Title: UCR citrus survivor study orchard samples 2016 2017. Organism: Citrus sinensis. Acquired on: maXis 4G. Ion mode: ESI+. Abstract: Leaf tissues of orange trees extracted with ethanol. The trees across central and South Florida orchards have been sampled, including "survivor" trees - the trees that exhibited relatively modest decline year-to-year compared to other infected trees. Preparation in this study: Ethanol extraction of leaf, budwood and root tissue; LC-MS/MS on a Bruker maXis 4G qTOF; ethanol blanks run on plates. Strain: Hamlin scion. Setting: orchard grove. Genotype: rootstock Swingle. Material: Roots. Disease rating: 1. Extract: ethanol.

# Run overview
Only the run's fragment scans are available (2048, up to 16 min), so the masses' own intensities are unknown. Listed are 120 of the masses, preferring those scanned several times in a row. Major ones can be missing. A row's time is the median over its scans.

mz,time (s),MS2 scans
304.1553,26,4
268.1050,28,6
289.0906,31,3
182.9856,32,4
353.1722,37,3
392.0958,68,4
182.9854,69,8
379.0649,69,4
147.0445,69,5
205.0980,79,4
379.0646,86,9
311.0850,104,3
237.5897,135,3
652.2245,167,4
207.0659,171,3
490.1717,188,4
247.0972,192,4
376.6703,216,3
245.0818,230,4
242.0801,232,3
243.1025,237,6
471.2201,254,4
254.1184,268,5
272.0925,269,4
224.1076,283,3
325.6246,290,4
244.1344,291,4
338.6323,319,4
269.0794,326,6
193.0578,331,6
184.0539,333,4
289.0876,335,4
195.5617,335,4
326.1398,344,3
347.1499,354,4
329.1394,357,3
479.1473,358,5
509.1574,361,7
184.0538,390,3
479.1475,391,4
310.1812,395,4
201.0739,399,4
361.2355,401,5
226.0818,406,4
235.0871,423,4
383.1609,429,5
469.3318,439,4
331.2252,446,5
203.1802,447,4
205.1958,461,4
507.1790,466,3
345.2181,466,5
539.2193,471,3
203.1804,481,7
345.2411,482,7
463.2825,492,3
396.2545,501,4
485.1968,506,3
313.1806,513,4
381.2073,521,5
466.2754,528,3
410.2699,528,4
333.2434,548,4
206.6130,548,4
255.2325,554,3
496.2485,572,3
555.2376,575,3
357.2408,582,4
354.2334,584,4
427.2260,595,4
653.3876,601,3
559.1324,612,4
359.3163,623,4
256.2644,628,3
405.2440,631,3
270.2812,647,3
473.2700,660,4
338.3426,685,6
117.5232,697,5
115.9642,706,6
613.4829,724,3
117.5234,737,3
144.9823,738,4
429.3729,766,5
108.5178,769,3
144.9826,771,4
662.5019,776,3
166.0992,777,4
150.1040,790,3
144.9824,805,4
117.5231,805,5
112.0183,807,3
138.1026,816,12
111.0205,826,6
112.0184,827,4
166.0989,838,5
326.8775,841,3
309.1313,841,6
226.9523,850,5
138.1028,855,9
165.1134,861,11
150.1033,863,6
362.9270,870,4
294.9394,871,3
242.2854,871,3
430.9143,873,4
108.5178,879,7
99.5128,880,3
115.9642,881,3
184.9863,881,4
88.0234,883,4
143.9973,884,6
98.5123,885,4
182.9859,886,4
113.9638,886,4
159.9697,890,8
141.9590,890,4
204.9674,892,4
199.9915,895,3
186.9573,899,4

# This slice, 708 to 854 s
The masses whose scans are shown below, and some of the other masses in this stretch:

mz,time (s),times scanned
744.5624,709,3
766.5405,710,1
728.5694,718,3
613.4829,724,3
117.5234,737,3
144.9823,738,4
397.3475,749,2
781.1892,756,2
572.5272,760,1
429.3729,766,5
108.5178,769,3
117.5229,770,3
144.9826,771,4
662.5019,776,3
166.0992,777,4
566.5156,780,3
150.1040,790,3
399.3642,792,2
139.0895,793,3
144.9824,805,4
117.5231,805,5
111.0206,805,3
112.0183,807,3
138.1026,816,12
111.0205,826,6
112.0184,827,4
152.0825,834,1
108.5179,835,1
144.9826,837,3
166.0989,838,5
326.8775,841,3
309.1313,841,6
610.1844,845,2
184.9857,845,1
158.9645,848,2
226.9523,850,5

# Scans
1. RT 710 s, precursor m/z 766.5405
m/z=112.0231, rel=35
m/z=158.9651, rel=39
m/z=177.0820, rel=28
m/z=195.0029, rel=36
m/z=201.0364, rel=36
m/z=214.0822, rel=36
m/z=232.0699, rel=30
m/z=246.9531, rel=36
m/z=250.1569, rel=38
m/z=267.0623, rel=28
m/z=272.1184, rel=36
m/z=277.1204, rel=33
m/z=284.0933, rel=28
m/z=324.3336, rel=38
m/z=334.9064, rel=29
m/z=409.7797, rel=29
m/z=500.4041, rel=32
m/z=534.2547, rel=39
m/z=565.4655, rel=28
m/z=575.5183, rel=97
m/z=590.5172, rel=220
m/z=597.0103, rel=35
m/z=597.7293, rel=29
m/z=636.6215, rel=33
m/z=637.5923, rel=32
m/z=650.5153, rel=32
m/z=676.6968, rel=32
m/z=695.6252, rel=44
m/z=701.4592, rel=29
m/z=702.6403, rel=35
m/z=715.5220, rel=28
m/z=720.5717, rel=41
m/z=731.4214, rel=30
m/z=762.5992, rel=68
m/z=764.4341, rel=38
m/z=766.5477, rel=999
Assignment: Tentative composition C41H77NNaO10+. This ion alone may not settle the call.

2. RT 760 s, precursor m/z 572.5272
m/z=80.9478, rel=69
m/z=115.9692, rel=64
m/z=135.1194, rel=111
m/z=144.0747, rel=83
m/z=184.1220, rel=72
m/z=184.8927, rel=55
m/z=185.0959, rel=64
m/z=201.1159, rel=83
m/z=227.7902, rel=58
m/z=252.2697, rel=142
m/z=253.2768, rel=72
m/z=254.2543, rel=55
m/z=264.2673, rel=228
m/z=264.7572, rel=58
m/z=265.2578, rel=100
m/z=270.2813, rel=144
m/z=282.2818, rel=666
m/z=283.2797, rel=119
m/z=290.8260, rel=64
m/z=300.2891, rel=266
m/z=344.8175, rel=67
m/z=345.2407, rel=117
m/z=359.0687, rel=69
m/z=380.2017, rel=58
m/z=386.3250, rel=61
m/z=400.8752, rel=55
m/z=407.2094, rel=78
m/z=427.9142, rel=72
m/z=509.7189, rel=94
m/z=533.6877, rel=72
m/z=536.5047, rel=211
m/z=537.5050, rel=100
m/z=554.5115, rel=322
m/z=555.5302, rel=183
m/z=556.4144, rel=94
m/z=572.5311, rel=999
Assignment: Tentative composition C34H70NO5+. Confidence 0.60.
Peak assignments: 252.2697 C17H34N+ | 264.2673 C18H34N+ | 270.2813 C17H36NO+ | 282.2818 C18H36NO+ | 300.2891 C18H38NO2+ | 386.3250 C22H44NO4+ | 536.5047 C34H66NO3+ loss of 2 H2O | 554.5115 C34H68NO4+ loss of H2O | 572.5311 C34H70NO5+ precursor

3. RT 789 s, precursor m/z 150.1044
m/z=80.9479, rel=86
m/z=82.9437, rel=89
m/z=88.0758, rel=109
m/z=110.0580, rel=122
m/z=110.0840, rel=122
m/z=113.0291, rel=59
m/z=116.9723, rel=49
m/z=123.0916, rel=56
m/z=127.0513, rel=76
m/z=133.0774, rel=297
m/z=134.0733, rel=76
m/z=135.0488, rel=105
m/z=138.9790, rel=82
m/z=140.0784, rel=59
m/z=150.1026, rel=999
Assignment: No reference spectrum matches. No confident formula. Precursor loses NH3 to 133.0774.

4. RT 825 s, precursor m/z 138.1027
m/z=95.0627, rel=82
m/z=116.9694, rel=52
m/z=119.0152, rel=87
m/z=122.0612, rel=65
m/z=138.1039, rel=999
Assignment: Tentative composition C7H12N3+.

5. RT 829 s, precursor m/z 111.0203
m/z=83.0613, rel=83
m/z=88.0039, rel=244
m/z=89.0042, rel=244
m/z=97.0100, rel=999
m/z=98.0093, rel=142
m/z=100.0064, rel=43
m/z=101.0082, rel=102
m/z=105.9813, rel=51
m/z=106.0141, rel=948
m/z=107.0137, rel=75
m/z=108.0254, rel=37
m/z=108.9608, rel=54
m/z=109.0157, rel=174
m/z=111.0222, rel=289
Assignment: Tentative composition C2H8O3P+. A better scan would help confirm this. Some main peaks are unassigned, so the spectrum may be mixed.

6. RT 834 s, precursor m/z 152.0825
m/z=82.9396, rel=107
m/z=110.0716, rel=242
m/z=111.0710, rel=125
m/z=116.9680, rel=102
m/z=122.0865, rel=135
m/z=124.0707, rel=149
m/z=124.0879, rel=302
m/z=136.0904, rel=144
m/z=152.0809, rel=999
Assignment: Tentative composition C7H10N3O+. A better scan would help confirm this.

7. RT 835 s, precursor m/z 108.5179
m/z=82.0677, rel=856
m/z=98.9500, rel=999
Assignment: Likely inorganic or metal-containing ion. A better scan would help confirm this. Confidence 0.76.

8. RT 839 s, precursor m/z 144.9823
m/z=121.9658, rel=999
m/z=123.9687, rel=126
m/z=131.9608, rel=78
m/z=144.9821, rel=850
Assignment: Likely inorganic or metal-containing ion. Confidence 0.80.

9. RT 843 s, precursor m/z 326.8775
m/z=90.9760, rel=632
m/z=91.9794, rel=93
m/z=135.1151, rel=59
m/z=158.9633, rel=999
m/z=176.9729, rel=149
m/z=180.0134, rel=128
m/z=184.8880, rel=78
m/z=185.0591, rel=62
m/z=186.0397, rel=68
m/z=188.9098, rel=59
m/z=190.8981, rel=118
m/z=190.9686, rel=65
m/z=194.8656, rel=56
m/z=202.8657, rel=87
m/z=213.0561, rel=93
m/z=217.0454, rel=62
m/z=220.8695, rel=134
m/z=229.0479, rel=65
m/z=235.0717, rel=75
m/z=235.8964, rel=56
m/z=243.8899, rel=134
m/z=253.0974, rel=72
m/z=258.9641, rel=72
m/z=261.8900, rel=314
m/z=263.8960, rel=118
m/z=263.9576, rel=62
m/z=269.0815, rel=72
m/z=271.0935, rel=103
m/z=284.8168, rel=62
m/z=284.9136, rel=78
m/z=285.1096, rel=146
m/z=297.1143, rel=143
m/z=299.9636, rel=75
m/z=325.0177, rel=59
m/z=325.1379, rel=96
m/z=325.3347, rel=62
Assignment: Likely inorganic or metal-containing ion. A better scan would help confirm this. Confidence 0.78.

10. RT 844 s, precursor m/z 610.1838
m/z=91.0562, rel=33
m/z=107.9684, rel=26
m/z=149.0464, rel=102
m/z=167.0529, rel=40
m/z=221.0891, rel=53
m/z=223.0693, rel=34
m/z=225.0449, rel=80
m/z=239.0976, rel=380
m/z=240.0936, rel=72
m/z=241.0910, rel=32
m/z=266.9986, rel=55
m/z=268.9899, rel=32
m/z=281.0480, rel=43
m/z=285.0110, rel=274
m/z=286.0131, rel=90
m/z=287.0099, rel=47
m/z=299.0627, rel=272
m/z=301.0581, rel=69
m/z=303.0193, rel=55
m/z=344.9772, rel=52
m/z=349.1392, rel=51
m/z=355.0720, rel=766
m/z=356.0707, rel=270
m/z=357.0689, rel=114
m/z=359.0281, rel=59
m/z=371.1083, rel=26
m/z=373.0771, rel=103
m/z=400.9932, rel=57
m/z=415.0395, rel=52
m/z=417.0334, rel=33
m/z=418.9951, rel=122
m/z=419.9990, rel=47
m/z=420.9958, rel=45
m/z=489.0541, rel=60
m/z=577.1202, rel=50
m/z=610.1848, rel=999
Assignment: Likely siloxane background ion. Confidence 0.95.

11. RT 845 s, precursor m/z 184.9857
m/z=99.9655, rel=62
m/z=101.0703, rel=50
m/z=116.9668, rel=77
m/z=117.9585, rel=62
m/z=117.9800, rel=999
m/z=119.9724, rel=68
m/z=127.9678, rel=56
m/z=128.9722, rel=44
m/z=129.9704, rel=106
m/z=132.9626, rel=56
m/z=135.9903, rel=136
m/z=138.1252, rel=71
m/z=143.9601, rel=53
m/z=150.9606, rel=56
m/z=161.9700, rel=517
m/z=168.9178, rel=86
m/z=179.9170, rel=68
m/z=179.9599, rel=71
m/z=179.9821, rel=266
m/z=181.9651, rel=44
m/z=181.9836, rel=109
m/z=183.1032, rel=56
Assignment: Likely inorganic or metal-containing ion. A better scan would help confirm this. Confidence 0.78.

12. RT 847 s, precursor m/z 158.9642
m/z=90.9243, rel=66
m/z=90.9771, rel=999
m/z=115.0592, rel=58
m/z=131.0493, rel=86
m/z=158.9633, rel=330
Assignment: Likely salt cluster ion. A better scan would help confirm this. Confidence 0.95.

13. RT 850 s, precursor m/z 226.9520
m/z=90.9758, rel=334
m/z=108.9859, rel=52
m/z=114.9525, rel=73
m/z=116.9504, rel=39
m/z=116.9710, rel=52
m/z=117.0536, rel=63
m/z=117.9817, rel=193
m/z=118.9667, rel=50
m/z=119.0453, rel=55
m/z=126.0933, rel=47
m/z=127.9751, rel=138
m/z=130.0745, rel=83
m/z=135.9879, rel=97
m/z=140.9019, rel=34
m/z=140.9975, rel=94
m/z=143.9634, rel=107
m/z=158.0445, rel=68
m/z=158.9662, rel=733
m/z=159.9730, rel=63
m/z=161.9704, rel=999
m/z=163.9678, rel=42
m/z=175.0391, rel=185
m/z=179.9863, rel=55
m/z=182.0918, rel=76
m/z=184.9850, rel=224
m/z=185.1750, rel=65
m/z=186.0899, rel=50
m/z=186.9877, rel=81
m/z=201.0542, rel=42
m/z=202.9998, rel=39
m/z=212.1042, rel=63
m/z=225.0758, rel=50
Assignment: Likely salt cluster ion. Confidence 0.80.

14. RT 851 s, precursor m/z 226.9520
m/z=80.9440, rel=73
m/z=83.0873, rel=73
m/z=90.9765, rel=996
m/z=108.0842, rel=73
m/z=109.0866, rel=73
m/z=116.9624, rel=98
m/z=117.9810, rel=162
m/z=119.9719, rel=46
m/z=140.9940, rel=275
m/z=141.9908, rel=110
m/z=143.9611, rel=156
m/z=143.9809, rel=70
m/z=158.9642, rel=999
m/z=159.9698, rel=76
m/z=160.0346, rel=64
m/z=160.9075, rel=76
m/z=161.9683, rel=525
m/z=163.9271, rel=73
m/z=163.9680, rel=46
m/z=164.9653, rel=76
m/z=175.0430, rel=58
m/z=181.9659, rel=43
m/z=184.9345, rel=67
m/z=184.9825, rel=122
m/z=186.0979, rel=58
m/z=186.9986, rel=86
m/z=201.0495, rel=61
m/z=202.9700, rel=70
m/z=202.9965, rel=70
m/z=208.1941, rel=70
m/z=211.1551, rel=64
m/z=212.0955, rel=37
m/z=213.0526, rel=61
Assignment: Likely salt cluster ion. A better scan would help confirm this. Confidence 0.78.

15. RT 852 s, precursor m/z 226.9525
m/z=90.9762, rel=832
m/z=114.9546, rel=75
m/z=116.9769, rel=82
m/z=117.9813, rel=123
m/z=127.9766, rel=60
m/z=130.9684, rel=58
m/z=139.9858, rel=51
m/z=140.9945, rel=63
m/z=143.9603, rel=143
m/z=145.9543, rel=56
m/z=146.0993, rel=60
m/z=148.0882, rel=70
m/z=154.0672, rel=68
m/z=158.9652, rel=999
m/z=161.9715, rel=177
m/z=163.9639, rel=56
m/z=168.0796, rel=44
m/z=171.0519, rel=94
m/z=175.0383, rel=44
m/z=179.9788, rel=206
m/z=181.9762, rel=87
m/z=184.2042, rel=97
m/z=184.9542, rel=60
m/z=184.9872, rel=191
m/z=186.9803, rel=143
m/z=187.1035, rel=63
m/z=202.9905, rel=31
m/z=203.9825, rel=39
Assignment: Likely salt cluster ion. A better scan would help confirm this. Confidence 0.78.

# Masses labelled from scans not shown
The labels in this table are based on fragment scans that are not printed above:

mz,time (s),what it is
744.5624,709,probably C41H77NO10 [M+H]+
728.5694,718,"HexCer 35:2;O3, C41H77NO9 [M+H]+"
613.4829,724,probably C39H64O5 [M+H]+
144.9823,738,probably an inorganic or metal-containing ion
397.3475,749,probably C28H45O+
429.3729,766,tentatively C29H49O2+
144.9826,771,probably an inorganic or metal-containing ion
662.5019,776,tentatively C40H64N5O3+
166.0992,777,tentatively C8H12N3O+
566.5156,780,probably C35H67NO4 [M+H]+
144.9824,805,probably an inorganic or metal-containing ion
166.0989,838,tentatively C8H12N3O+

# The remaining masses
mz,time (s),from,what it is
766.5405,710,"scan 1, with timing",probably [M+Na]+ of the molecule that gives 744.5624 (C41H77NO10)
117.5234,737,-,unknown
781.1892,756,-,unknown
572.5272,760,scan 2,tentatively C34H70NO5+
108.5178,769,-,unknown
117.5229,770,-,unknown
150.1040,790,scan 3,unknown
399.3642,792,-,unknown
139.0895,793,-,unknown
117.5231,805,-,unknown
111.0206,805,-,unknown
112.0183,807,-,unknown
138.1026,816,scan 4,tentatively C7H12N3+
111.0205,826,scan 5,tentatively C2H8O3P+ (the spectrum may be mixed)
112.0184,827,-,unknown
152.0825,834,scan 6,tentatively C7H10N3O+
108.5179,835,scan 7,probably an inorganic or metal-containing ion
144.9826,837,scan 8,probably an inorganic or metal-containing ion
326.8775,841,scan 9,probably an inorganic or metal-containing ion
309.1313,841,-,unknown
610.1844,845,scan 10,probably a siloxane background ion
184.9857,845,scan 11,probably an inorganic or metal-containing ion
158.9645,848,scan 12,probably a salt cluster ion
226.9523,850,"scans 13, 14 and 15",probably a salt cluster ion

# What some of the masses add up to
- At 709 s, 2 masses probably come from one molecule, C41H77NO10: 744.5624 [M+H]+ and 766.5405 [M+Na]+.